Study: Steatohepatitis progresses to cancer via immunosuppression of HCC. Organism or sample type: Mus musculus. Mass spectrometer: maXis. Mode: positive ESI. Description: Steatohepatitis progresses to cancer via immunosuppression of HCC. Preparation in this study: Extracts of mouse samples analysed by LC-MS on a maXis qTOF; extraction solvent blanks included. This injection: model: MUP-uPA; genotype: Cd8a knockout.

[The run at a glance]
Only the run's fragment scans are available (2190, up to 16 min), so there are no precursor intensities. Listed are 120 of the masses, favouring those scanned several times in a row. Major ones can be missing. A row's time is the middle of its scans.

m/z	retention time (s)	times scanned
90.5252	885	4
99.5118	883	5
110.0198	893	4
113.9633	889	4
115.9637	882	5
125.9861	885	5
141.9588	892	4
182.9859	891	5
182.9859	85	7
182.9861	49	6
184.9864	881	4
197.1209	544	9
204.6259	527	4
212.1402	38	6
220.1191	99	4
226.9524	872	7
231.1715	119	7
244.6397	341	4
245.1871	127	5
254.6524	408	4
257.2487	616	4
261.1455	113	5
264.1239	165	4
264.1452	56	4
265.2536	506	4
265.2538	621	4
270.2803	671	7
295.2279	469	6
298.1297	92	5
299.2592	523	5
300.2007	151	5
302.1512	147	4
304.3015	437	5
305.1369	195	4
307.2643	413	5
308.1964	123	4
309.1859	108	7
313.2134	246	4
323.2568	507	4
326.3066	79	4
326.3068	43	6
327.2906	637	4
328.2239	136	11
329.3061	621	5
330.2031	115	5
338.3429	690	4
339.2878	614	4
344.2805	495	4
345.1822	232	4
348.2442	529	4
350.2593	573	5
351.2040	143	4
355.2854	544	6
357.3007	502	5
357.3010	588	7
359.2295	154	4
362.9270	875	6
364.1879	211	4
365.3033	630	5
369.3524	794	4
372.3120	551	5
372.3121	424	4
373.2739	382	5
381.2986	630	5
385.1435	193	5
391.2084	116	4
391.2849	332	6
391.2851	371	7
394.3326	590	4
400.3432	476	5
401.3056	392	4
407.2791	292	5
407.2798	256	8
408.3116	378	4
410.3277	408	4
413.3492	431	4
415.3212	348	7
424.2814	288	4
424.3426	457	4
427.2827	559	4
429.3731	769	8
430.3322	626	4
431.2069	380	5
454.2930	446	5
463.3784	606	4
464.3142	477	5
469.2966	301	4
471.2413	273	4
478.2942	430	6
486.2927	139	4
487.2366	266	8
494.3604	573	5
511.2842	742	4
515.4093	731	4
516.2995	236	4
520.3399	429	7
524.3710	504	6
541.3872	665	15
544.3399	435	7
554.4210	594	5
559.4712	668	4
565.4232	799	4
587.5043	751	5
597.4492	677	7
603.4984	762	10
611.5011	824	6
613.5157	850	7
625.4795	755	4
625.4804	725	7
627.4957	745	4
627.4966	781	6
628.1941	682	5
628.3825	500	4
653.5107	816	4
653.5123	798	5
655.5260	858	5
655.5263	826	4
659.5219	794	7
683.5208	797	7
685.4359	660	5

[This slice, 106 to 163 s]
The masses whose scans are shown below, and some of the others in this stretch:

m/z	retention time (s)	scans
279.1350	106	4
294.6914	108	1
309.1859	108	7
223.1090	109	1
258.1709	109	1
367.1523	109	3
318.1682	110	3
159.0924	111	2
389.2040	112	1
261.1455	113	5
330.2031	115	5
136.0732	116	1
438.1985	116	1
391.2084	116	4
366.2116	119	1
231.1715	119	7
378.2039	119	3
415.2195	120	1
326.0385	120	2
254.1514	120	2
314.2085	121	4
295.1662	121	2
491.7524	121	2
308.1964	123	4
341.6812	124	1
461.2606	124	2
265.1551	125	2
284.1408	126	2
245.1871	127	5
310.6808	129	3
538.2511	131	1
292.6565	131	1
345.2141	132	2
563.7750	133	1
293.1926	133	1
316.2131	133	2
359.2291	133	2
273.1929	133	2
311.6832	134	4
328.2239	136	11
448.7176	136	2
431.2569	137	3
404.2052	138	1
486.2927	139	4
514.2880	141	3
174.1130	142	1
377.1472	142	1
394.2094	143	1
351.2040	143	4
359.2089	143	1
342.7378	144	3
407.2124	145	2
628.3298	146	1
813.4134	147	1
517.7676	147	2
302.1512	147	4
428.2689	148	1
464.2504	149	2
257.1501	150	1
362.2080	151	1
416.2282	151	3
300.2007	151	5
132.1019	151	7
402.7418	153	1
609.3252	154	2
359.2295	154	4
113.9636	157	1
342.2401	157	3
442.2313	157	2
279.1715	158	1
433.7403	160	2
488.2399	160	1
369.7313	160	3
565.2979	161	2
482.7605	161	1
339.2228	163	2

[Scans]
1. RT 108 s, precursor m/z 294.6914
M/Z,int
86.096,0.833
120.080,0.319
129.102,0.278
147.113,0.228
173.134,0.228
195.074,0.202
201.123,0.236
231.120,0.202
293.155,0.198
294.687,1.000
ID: By mass alone: 86.096 C5H12N+. Possible markers: 86.096 (leucine or isoleucine immonium).

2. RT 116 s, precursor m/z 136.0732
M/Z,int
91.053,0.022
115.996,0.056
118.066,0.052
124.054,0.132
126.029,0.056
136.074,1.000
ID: Best ion formula, uncertain: C6H11NNaO+. This ion alone may not settle the call.

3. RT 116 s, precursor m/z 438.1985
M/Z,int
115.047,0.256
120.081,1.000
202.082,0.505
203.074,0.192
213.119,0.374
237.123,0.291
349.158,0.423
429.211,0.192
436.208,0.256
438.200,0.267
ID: Best ion formula, uncertain: C19H28N5O7+. (p = 0.58).
Possible structures for C19H27N5O7 [M+H]+ (probability): CC(NC(=O)C(Cc1ccccc1)NC(=O)C(CC(N)=O)NC(=O)C(N)CO)C(=O)O (in silico) (0.08); CC(OCNC(=O)CNC(=O)C(Cc1ccccc1)NC(=O)CNC(=O)CN)C(=O)O (0.05); something else (0.87)
Fragment ions: 120.081: C8H10N+; 202.082: C7H12N3O4+; 203.074: C15H9N+•; 213.119: C5H17N4O5+; 237.123: C12H17N2O3+; 349.158: C12H23N5O7+•; 438.200: precursor

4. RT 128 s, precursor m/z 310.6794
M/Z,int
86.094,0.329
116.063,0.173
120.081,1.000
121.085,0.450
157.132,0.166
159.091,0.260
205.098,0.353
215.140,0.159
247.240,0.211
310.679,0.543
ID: No annotation.

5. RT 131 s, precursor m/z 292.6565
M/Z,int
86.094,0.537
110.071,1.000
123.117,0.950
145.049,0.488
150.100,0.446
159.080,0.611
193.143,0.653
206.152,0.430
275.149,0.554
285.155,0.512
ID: No annotation.

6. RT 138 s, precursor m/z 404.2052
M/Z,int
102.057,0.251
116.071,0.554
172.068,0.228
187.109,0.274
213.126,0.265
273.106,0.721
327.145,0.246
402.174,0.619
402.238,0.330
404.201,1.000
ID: By mass alone: 116.071 C5H10NO2+.

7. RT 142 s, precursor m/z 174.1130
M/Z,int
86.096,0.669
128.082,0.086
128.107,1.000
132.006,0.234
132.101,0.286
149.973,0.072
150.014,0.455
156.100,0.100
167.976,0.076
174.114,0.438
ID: Ion C8H16NO3+, likely [M+H]+ of C8H15NO3; structure open. (p = 0.95).
Possible structures for C8H15NO3 [M+H]+ (probability): N-acetyl-l-leucine, CC(=O)NC(CC(C)C)C(=O)O (0.18); N-Acetyl-allo-isoleucine, CCC(C)C(NC(C)=O)C(=O)O (0.12); N-acetyl-d-norleucine, CCCCC(NC(C)=O)C(=O)O (0.10); something else (0.60)
Fragment ions: 86.096: C5H12N+ (loss of C3H4O3); 128.107: C7H14NO+ (loss of CH2O2); 132.101: C6H14NO2+ (loss of C2H2O); 174.114: precursor

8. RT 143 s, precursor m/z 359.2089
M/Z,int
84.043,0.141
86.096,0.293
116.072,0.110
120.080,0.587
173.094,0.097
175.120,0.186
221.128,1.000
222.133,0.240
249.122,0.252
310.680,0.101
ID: By mass alone: 116.072 C5H10NO2+, 86.096 C5H12N+. Possible markers: 86.096 (leucine or isoleucine immonium).

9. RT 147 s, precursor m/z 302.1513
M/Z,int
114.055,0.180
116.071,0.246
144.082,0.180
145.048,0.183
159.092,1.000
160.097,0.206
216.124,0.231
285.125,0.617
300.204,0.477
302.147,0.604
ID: Mass differences fit NH3 to 285.125. By mass alone: 144.082 C10H10N+, 116.071 C5H10NO2+, 114.055 C5H8NO2+.

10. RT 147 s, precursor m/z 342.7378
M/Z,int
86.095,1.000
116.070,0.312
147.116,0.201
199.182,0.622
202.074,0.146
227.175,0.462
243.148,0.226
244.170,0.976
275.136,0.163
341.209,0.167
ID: By mass alone: 116.070 C5H10NO2+, 86.095 C5H12N+. Possible markers: 86.095 (leucine or isoleucine immonium).

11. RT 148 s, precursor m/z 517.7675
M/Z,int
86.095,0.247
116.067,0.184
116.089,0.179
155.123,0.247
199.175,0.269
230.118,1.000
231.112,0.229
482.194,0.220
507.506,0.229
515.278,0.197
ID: By mass alone: 86.095 C5H12N+. Possible markers: 86.095 (leucine or isoleucine immonium).

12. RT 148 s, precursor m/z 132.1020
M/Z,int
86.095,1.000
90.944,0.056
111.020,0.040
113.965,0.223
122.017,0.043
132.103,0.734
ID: Composition C6H14NO2+; not identified further. A better scan would help confirm this.

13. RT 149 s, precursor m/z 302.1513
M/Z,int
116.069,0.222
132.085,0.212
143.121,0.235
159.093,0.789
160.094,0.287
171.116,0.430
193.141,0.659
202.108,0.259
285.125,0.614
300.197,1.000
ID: Mass differences fit NH3 to 285.125.

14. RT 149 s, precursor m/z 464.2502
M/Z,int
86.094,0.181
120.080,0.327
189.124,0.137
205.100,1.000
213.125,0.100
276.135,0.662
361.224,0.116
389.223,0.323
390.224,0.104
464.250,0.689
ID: Best ion formula, uncertain: C22H34N5O6+. (p = 0.58).
Fragment ions: 120.080: C8H10N+; 189.124: C8H17N2O3+; 205.100: C16H13+; 213.125: C10H17N2O3+; 276.135: C14H18N3O3+ (loss of C8H16N2O3); 361.224: C19H29N4O3+ (loss of C3H5NO3); 464.250: precursor

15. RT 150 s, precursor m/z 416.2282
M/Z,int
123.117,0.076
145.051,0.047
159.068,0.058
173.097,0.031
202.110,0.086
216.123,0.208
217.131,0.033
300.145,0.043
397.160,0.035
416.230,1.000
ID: Ion C20H34NO8+, likely [M+H]+ of C20H33NO8; structure open. A better scan would help confirm this. (p = 0.75).
Possible structures for C20H33NO8 [M+H]+ (probability): COC(=O)CCC(=O)OCCN1C(C)(C)CC(OC(=O)CCC(=O)O)CC1(C)C (in silico) (0.13); something else (0.87)
Fragment ions: 123.117: C9H15+; 159.068: C10H9NO+•; 173.097: C12H13O+; 216.123: C10H18NO4+; 300.145: C14H22NO6+ (loss of C6H12O2); 416.230: precursor

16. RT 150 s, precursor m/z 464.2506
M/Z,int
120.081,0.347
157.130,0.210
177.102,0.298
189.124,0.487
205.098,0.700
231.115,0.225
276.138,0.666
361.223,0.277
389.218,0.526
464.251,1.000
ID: Best ion formula, uncertain: C22H34N5O6+. (p = 0.59).
Fragment ions: 120.081: C8H10N+; 177.102: C10H13N2O+; 189.124: C8H17N2O3+; 205.098: C11H13N2O2+; 276.138: C19H18NO+; 361.223: C19H29N4O3+ (loss of C3H5NO3); 389.218: C20H29N4O4+ (loss of C2H5NO2); 464.251: precursor

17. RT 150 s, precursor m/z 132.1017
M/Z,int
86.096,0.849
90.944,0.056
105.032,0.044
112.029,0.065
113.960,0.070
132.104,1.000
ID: Mass differences fit CH2O2 to 86.096. By mass alone: 86.096 C5H12N+. Possible markers: 86.096 (leucine or isoleucine immonium). Ranked ion formulas (unconfirmed): C6H14NO2+ 0.33.

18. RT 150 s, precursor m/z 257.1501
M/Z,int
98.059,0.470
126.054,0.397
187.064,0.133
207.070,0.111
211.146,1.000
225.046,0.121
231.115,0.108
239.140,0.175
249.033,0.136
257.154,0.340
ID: Ion C12H21N2O4+, likely [M+H]+ of C12H20N2O4; structure open.

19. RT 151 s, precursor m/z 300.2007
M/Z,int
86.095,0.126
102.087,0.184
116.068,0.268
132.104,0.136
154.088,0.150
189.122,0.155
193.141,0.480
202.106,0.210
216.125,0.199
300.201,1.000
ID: Best ion formula, uncertain: C12H30NO7+. The call may need more than this one scan.

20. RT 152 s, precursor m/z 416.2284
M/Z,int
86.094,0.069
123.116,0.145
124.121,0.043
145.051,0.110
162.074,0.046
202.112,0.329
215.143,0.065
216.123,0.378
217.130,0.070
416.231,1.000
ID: Ion C20H34NO8+, likely [M+H]+ of C20H33NO8; structure open. A better scan would help confirm this. (p = 0.86).
Possible structures for C20H33NO8 [M+H]+ (probability): COC(=O)CCC(=O)OCCN1C(C)(C)CC(OC(=O)CCC(=O)O)CC1(C)C (in silico) (0.14); something else (0.86)
Fragment ions: 123.116: C9H15+; 145.051: C6H9O4+; 215.143: C15H19O+; 216.123: C10H18NO4+; 416.231: precursor

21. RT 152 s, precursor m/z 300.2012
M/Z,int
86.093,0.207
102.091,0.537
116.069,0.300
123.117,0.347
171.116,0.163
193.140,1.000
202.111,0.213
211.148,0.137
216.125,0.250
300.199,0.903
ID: No annotation.

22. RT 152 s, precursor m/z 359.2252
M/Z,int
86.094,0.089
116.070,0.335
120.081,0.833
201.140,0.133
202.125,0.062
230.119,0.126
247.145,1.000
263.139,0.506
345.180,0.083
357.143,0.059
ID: By mass alone: 120.081 C8H10N+, 116.070 C5H10NO2+. Possible markers: 120.081 (phenylalanine immonium).

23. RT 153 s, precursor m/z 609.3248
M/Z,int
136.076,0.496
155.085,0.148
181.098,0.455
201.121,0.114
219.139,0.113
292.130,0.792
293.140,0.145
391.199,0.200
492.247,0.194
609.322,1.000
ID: Ion C28H45N6O9+, likely [M+H]+ of C28H44N6O9; structure open. (p = 0.95). Likely class: Carboxylic acids and derivatives.
Possible structures for C28H44N6O9 [M+H]+ (probability): CC(C)C(NC(=O)C(NC(=O)C(NC(=O)C(CCC(N)=O)NC(=O)C(N)Cc1ccc(O)cc1)C(C)C)C(C)O)C(=O)O (in silico) (0.09); CC(C)C(NC(=O)C(CCC(N)=O)NC(=O)C(N)Cc1ccc(O)cc1)C(=O)NC(C(=O)NC(C(=O)O)C(C)O)C(C)C (in silico) (0.03); something else (0.88)
Fragment ions: 136.076: C8H10NO+; 155.085: C12H11+; 181.098: C9H13N2O2+; 219.139: C14H19O2+; 292.130: C14H18N3O4+; 492.247: C23H34N5O7+ (loss of C5H11NO2)

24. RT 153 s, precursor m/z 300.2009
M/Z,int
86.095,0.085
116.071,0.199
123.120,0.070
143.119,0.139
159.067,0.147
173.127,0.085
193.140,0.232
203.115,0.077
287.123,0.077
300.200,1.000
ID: By mass alone: 116.071 C5H10NO2+, 86.095 C5H12N+. Possible markers: 86.095 (leucine or isoleucine immonium).

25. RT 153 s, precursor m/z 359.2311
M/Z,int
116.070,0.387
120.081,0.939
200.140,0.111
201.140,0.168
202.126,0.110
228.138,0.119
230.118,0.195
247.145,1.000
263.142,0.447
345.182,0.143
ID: Best ion formula, uncertain: C16H31N4O5+. (p = 0.59).
Fragment ions: 116.070: C5H10NO2+; 120.081: C8H10N+; 200.140: C9H18N3O2+ (loss of C7H13NO3); 201.140: C13H17N2+; 228.138: C15H18NO+; 230.118: C14H16NO2+; 247.145: C14H19N2O2+

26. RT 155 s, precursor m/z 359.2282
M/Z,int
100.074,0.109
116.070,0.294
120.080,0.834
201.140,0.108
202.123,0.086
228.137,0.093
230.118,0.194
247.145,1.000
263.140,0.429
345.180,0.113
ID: Best ion formula, uncertain: C16H31N4O5+. (p = 0.59).
Fragment ions: 120.080: C8H10N+; 202.123: C13H16NO+; 230.118: C14H16NO2+; 247.145: C14H19N2O2+; 263.140: C14H19N2O3+

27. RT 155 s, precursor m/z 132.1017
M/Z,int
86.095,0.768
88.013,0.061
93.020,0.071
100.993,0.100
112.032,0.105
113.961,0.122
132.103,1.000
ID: Composition C6H14NO2+; not identified further. A better scan would help confirm this.

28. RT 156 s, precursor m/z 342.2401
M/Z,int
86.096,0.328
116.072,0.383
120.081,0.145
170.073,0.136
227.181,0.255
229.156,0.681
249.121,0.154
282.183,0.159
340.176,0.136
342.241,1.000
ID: Best ion formula, uncertain: C17H32N3O4+.

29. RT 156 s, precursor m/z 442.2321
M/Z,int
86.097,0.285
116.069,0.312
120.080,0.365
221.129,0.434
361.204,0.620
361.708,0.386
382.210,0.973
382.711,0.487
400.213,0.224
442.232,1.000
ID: Mass differences fit C2H4O2 to 382.210. By mass alone: 86.097 C5H12N+. Possible markers: 86.097 (leucine or isoleucine immonium).

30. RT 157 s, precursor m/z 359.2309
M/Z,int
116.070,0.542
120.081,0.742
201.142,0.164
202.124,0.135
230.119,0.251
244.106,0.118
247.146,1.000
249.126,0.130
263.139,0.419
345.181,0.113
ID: Ion C16H31N4O5+, likely [M+H]+ of C16H30N4O5; structure open. A better scan would help confirm this. (p = 0.88).
Fragment ions: 116.070: C5H10NO2+; 120.081: C8H10N+; 230.119: C14H16NO2+; 244.106: C10H16N2O5+•; 247.146: C14H19N2O2+; 263.139: C14H19N2O3+

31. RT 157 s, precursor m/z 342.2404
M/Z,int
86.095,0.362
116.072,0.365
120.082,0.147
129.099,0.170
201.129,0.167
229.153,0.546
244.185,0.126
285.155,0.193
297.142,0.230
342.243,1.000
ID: By mass alone: 120.082 C8H10N+. Possible markers: 120.082 (phenylalanine immonium).

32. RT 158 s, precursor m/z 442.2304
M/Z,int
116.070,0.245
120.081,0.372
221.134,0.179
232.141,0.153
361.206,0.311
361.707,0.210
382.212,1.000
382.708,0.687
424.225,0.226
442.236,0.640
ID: By mass alone: 120.081 C8H10N+, 116.070 C5H10NO2+. Possible markers: 120.081 (phenylalanine immonium).

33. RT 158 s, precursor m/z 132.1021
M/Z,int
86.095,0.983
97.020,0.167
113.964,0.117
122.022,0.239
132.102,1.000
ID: Composition C6H14NO2+; not identified further. A better scan would help confirm this.

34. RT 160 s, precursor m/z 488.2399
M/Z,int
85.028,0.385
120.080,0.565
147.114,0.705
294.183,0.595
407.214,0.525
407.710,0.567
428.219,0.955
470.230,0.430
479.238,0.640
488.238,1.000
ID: Mass differences fit H2O to 470.230, C2H4O2 to 428.219.

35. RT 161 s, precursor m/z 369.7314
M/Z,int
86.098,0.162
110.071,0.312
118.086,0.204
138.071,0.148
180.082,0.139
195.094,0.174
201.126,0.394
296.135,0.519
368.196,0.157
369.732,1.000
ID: By mass alone: 118.086 C5H12NO2+, 110.071 C5H8N3+. Possible markers: 110.071 (histidine immonium).

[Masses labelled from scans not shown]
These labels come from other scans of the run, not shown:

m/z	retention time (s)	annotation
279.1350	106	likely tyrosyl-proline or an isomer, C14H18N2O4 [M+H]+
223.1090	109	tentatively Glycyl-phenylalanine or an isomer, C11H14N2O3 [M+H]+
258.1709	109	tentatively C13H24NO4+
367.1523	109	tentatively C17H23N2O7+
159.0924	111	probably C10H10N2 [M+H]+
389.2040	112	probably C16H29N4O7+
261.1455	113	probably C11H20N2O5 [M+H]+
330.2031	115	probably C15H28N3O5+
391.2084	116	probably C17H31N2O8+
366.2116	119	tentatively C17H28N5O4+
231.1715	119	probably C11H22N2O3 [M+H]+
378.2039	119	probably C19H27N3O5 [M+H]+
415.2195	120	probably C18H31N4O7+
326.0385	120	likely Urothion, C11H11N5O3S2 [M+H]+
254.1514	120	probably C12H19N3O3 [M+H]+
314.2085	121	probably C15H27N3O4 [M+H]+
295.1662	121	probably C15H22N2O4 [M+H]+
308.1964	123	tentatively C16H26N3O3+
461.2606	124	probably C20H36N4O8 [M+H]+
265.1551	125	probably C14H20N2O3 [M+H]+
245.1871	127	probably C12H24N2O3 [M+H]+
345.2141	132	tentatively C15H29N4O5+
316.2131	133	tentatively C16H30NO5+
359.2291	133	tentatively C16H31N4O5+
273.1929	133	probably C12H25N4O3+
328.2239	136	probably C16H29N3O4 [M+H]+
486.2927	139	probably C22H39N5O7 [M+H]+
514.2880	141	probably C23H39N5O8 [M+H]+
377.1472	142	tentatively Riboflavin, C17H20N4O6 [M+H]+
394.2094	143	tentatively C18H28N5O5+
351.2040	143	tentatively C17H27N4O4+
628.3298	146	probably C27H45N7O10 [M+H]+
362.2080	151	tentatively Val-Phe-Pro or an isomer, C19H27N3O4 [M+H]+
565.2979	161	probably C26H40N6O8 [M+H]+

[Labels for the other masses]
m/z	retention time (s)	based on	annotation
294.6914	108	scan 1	unknown
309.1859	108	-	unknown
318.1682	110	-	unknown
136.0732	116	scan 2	tentatively C6H11NNaO+
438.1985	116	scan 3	tentatively C19H28N5O7+
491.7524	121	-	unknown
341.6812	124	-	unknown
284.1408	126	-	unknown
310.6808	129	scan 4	unknown
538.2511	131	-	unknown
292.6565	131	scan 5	unknown
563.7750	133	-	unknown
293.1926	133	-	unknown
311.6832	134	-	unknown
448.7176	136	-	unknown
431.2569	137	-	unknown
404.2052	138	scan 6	unknown
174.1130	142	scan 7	probably C8H15NO3 [M+H]+
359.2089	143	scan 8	unknown
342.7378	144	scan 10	unknown
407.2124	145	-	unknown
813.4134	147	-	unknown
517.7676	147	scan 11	unknown
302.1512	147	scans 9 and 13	unknown
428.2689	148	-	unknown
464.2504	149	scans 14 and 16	tentatively C22H34N5O6+
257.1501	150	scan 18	probably C12H20N2O4 [M+H]+
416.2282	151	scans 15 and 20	probably C20H33NO8 [M+H]+
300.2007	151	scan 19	tentatively C12H30NO7+
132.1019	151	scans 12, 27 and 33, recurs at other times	probably C6H14NO2+ (perhaps background, or a peak's tail)
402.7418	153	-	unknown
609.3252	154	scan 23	probably C28H44N6O9 [M+H]+
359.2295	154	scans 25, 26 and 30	probably C16H30N4O5 [M+H]+
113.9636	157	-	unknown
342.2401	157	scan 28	tentatively C17H32N3O4+
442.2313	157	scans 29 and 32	unknown
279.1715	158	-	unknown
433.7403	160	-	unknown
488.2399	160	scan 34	unknown
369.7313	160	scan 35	unknown
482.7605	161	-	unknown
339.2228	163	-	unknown